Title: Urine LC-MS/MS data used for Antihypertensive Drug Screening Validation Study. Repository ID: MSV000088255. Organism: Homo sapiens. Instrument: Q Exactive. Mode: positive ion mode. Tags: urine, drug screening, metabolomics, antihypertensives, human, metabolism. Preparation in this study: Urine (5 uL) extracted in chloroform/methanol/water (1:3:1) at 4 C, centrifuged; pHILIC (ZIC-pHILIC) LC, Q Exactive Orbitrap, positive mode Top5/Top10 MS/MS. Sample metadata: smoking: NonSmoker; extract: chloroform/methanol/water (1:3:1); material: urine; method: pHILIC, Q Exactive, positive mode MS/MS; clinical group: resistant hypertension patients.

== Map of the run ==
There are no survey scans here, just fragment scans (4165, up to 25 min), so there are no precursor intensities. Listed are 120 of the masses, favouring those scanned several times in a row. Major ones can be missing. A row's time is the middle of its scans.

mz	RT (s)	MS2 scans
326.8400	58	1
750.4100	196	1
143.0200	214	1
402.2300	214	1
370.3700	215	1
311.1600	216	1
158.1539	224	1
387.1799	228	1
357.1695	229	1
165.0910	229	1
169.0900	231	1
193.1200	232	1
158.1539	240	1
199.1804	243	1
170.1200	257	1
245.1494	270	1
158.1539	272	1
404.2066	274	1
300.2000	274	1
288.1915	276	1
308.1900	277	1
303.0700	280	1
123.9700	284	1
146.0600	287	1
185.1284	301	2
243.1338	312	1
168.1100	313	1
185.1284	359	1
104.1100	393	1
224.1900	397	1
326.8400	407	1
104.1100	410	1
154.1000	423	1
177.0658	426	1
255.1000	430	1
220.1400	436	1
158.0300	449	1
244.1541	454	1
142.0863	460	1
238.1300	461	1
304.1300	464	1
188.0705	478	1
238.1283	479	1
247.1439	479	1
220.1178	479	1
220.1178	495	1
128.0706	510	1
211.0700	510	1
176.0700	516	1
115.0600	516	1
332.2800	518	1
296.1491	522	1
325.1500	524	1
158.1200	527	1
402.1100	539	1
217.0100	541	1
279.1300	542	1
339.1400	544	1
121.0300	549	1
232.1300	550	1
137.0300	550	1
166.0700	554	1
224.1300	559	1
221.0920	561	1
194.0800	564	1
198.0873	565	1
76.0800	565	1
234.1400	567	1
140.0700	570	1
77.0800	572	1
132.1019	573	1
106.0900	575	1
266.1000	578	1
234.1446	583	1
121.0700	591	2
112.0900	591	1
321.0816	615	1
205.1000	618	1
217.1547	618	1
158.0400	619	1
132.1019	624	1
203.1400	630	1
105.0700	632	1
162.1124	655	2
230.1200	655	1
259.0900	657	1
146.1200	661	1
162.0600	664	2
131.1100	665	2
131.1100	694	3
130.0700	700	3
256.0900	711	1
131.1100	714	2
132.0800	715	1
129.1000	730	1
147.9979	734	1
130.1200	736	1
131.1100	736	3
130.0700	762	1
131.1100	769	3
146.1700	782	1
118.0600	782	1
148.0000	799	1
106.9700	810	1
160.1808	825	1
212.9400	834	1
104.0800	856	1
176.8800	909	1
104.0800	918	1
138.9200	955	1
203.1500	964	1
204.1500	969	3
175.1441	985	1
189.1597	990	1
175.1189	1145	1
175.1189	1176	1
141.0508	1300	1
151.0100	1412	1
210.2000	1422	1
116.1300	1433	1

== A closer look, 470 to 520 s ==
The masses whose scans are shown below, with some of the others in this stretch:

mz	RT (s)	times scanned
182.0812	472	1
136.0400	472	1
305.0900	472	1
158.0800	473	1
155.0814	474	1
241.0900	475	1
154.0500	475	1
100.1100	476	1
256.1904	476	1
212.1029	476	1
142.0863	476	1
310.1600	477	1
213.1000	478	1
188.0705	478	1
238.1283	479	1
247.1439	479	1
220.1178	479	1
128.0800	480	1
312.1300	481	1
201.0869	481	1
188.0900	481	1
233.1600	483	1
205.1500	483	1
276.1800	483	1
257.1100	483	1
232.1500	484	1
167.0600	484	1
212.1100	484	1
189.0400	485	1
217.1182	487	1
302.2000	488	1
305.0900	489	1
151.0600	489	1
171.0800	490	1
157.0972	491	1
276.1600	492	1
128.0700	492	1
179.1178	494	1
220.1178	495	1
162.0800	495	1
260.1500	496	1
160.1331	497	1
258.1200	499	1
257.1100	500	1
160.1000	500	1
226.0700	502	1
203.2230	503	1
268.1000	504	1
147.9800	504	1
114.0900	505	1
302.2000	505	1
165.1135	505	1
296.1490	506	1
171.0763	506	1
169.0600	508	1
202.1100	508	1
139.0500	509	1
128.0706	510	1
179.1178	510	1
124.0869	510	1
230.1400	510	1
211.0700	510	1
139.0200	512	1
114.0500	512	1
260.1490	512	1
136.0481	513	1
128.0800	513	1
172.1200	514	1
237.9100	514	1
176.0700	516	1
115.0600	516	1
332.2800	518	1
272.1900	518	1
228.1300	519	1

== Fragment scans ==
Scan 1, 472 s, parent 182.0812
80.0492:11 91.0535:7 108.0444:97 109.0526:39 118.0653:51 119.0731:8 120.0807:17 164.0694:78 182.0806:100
Small ions: 120.0807 C8H10N+, 118.0653 C8H8N+, 108.0444 C6H6NO+, 80.0492 C5H6N+.

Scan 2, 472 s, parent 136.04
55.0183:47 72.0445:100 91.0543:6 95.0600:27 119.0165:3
Small ions: 72.0445 C3H6NO+, 55.0183 C3H3O+.

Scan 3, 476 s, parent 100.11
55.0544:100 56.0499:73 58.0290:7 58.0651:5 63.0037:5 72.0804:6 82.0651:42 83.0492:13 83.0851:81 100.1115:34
Small ions: 83.0851 C6H11+, 72.0804 C4H10N+.

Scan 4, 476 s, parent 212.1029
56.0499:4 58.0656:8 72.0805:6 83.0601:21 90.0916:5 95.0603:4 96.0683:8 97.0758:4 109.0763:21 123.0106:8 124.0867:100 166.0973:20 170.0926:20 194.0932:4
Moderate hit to N-Acetyl-3-methylhistidine, c1ncn(C)c1CC(NC(C)=O)C(=O)O; C9H13N3O3 as [M+H]+. The formula is firmer than the structure. Class: Organic acids and derivatives / Carboxylic acids and derivatives.
Fragment ions: 83.0601 C4H7N2+; 95.0603 C5H7N2+; 97.0758 C5H9N2+; 109.0763 C6H9N2+; 124.0867 C6H10N3+ (loss of C3H4O3); 166.0973 C8H12N3O+ (loss of CH2O2); 170.0926 C7H12N3O2+ (loss of C2H2O); 194.0932 C9H12N3O2+ (loss of H2O)

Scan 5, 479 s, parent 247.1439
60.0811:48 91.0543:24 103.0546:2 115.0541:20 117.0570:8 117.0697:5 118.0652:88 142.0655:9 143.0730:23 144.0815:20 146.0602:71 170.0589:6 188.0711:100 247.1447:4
Putatively Hypaphorine (C14H18N2O2, [M+H]+): C[N+](C)(C)C(Cc1c[nH]c2ccccc12)C(=O)[O-]. Compound class: Organic acids and derivatives > Carboxylic acids and derivatives.
Fragment ions: 60.0811 C3H10N+ protonated trimethylamine; 91.0543 C7H7+; 115.0541 C9H7+; 117.0697 C9H9+; 118.0652 C8H8N+ (piece *c1c[nH]c2ccccc12); 142.0655 C10H8N+; 143.0730 C10H9N+•; 144.0815 C10H10N+; 146.0602 C9H8NO+; 188.0711 C11H10NO2+ (loss of C3H9N); 247.1447 C14H19N2O2+ precursor

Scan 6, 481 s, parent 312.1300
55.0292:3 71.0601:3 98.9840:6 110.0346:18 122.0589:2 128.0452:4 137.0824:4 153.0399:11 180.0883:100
[M+H]+, C12H17N5O5, CN(C)c1nc(=O)c2ncn(C3OC(CO)C(O)C3O)c2[nH]1, N2,N2-Dimethylguanosine [level 2] Stereochemistry is not determined. (Purine nucleosides).
Fragment ions: 55.0292 C2H3N2+; 71.0601 C3H7N2+; 110.0346 C4H4N3O+; 128.0452 C4H6N3O2+; 137.0824 C6H9N4+; 153.0399 C5H5N4O2+; 180.0883 C7H10N5O+ (piece *n1cnc2c(=O)nc(N(C)C)[nH]c21)

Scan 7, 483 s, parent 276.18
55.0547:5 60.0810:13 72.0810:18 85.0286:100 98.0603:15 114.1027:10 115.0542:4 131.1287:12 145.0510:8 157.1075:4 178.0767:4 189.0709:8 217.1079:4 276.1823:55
acylcarnitine; CAR 6:0;O; C13H25NO5; [M+H]+. The places of the oxygens and of any double bond are not determined.
Fragment ions: 55.0547 C4H7+; 60.0810 C3H10N+; 72.0810 C4H10N+; 85.0286 C4H5O2+; 98.0603 C5H8NO+; 115.0542 C9H7+; 217.1079 C10H17O5+ (loss of C3H9N); 276.1823 C13H26NO5+ precursor

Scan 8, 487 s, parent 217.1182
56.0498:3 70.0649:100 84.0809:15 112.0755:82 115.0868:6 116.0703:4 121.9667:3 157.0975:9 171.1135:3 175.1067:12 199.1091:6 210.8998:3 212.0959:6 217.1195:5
Level 2: 2,5-Bis(acetylamino)pentanoic acid | C9H16N2O4 | [M+H]+ | CC(=O)NCCCC(NC(C)=O)C(=O)O Isomers are not excluded. Belongs to Organic acids and derivatives / Carboxylic acids and derivatives.
Fragment ions: 70.0649 C4H8N+; 84.0809 C5H10N+; 112.0755 C6H10NO+; 115.0868 C5H11N2O+; 116.0703 C5H10NO2+; 157.0975 C7H13N2O2+ (loss of C2H4O2); 171.1135 C8H15N2O2+ (loss of CH2O2); 217.1195 C9H17N2O4+ precursor

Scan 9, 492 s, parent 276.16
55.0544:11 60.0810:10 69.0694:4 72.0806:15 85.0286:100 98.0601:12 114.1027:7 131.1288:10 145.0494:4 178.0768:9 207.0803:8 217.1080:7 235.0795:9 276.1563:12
Small ions: 131.1288 C5H15N4+, 114.1027 C5H12N3+, 98.0601 C5H8NO+, 85.0286 C4H5O2+, 72.0806 C4H10N+, 60.0810 C3H10N+, 55.0544 C4H7+.

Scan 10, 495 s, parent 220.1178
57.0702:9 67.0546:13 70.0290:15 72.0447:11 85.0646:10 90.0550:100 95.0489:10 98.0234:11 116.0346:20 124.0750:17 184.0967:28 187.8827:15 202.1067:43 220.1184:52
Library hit: pantothenic acid; C9H17NO5; [M+H]+; N(CCC(=O)O)C(=O)C(O)C(C)(C)CO. Stereochemistry is not determined. Class: Organic oxygen compounds > Organooxygen compounds.
Fragment ions: 57.0702 C4H9+; 67.0546 C5H7+; 70.0290 C3H4NO+; 72.0447 C3H6NO+; 85.0646 C5H9O+; 90.0550 C3H8NO2+; 95.0489 C6H7O+; 98.0234 C4H4NO2+; 116.0346 C4H6NO3+ (piece *C(=O)NCCC(=O)O); 124.0750 C7H10NO+; 184.0967 C9H14NO3+ (loss of 2 H2O); 202.1067 C9H16NO4+ (loss of H2O); 220.1184 C9H18NO5+ precursor

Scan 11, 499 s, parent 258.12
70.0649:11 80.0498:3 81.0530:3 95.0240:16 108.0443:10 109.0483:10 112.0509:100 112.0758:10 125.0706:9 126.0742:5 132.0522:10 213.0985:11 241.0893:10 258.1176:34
Small ions: 125.0706 C6H9N2O+, 112.0758 C6H10NO+, 112.0509 C4H6N3O+, 108.0443 C6H6NO+, 95.0240 C4H3N2O+, 70.0649 C4H8N+.

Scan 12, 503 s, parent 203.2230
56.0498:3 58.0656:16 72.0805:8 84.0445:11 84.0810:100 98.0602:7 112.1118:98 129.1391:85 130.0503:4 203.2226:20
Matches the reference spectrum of Spermine. Formula C10H26N4, ion [M+H]+, structure NCCCNCCCCNCCCN. Compound class: Organic nitrogen compounds > Organonitrogen compounds.
Fragment ions: 58.0656 C3H8N+; 72.0805 C4H10N+; 84.0810 C5H10N+; 129.1391 C7H17N2+ (piece *CCCCNCCCN); 203.2226 C10H27N4+ precursor

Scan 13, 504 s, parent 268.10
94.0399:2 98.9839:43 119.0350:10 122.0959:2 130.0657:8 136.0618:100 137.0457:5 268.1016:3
No annotation.

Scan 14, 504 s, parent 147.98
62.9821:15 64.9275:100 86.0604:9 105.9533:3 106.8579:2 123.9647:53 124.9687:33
Likely inorganic or metal-containing ion.

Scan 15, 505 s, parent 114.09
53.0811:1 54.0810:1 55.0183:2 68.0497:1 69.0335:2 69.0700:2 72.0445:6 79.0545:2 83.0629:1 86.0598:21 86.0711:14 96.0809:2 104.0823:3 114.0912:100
Small ions: 96.0809 C6H10N+, 86.0711 C3H8N3+, 86.0598 C4H8NO+, 72.0445 C3H6NO+, 69.0700 C5H9+, 69.0335 C4H5O+, 68.0497 C4H6N+, 55.0183 C3H3O+.

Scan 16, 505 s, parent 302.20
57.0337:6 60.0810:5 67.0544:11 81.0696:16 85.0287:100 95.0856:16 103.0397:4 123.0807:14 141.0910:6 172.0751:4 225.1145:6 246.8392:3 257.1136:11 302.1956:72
Small ions: 123.0807 C8H11O+, 95.0856 C7H11+, 85.0287 C4H5O2+, 81.0696 C6H9+, 67.0544 C5H7+, 60.0810 C3H10N+, 57.0337 C3H5O+.

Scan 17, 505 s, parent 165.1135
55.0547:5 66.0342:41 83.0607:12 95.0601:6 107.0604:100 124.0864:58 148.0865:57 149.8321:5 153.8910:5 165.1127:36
Small ions: 148.0865 C8H10N3+, 107.0604 C6H7N2+, 95.0601 C5H7N2+, 83.0607 C4H7N2+, 66.0342 C4H4N+.

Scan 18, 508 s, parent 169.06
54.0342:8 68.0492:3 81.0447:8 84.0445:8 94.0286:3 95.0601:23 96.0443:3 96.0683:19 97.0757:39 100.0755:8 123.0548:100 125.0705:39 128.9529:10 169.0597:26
Small ions: 125.0705 C6H9N2O+, 100.0755 C5H10NO+, 97.0757 C5H9N2+, 95.0601 C5H7N2+, 84.0445 C4H6NO+, 81.0447 C4H5N2+, 54.0342 C3H4N+.

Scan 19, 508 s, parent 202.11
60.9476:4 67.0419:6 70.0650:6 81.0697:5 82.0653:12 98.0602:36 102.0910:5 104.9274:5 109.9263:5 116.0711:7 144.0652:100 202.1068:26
Small ions: 82.0653 C5H8N+, 81.0697 C6H9+, 70.0650 C4H8N+.

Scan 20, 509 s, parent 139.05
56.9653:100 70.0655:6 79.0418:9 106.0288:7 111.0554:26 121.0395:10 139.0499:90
Small ions: 111.0554 C5H7N2O+, 70.0655 C4H8N+.

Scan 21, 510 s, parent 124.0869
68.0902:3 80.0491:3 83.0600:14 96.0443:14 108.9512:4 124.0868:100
Small ions: 83.0600 C4H7N2+, 80.0491 C5H6N+.

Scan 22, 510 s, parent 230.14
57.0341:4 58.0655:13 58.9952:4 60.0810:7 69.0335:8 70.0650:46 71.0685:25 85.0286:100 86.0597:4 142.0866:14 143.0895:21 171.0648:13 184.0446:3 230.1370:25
Small ions: 142.0866 C7H12NO2+, 85.0286 C4H5O2+, 70.0650 C4H8N+, 69.0335 C4H5O+, 60.0810 C3H10N+, 58.0655 C3H8N+.

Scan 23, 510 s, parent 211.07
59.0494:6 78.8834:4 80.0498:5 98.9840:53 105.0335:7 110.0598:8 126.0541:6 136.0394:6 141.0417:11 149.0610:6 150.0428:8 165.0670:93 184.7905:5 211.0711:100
Small ions: 110.0598 C6H8NO+, 80.0498 C5H6N+, 59.0494 C3H7O+.

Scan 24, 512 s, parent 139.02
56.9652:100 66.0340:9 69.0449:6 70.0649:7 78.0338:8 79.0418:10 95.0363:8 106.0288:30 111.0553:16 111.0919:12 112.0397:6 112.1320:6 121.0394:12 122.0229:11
Small ions: 78.0338 C5H4N+, 66.0340 C4H4N+.

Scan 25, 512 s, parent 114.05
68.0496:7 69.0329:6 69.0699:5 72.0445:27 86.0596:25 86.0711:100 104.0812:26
Small ions: 69.0699 C5H9+.

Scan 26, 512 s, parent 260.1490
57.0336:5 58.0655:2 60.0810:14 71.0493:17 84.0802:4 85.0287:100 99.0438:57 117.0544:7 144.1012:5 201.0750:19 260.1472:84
Level 3: CAR 5:1;O | C12H21NO5 | [M+H]+. The places of the oxygens and of any double bond are not determined.
Fragment ions: 57.0336 C3H5O+; 60.0810 C3H10N+; 71.0493 C4H7O+; 85.0287 C4H5O2+; 99.0438 C5H7O2+; 117.0544 C5H9O3+; 144.1012 C7H14NO2+; 201.0750 C9H13O5+ (loss of C3H9N); 260.1472 C12H22NO5+ precursor

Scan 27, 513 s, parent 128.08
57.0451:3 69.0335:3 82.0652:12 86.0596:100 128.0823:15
Small ions: 86.0596 C4H8NO+, 82.0652 C5H8N+.

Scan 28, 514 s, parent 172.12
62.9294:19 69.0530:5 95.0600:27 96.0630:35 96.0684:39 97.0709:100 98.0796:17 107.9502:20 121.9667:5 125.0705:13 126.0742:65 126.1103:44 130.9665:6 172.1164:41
Small ions: 125.0705 C6H9N2O+, 95.0600 C5H7N2+.

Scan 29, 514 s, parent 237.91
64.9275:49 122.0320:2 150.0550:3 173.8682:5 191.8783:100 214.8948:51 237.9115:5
Likely inorganic or metal-containing ion.

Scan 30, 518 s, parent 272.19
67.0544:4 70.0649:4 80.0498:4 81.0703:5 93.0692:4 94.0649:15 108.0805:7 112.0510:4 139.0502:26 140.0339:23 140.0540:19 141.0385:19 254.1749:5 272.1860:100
Small ions: 108.0805 C7H10N+, 94.0649 C6H8N+, 81.0703 C6H9+, 80.0498 C5H6N+, 70.0649 C4H8N+, 67.0544 C5H7+.

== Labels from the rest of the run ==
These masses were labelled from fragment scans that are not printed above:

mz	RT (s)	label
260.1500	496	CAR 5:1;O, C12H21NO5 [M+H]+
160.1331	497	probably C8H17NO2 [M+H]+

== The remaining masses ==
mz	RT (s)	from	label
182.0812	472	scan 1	unknown
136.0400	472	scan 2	unknown
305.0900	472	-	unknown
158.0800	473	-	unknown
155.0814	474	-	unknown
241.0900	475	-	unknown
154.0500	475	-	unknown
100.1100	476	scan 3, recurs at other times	unknown (perhaps background, or a peak's tail)
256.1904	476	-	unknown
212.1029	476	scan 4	tentatively N-Acetyl-3-methylhistidine or an isomer, C9H13N3O3 [M+H]+
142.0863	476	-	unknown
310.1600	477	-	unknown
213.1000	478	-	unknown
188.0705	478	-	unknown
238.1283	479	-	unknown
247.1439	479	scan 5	putatively Hypaphorine, C14H18N2O2 [M+H]+
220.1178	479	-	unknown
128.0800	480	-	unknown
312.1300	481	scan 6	putatively N2,N2-Dimethylguanosine, C12H17N5O5 [M+H]+
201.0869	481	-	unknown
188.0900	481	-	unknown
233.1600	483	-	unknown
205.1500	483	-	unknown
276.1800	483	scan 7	CAR 6:0;O, C13H25NO5 [M+H]+
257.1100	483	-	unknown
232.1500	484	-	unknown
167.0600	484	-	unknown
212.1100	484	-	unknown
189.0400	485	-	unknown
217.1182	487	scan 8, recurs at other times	putatively 2,5-Bis(acetylamino)pentanoic acid, C9H16N2O4 [M+H]+ (perhaps background, or a peak's tail)
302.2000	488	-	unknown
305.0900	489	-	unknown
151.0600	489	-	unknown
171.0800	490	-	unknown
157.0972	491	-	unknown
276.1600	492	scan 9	unknown
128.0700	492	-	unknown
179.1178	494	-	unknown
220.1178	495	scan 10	putatively pantothenic acid, C9H17NO5 [M+H]+
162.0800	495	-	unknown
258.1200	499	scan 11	unknown
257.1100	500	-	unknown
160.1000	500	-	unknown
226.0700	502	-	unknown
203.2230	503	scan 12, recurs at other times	putatively Spermine, C10H26N4 [M+H]+ (perhaps background, or a peak's tail)
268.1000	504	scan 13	unknown
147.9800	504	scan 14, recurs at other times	probably an inorganic or metal-containing ion (perhaps background, or a peak's tail)
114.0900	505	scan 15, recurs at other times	unknown (perhaps background, or a peak's tail)
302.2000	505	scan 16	unknown
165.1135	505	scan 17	unknown
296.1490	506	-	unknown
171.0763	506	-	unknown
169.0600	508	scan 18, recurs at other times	unknown (perhaps background, or a peak's tail)
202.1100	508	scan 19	unknown
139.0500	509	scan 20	unknown
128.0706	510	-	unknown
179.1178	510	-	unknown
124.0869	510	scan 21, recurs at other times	unknown (perhaps background, or a peak's tail)
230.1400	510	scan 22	unknown
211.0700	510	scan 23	unknown
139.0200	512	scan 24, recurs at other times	unknown (perhaps background, or a peak's tail)
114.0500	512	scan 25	unknown
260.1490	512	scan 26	CAR 5:1;O, C12H21NO5 [M+H]+
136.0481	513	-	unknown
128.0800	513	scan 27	unknown
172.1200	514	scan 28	unknown
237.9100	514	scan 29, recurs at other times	probably an inorganic or metal-containing ion (perhaps background, or a peak's tail)
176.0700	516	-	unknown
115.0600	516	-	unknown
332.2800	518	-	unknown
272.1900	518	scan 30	unknown
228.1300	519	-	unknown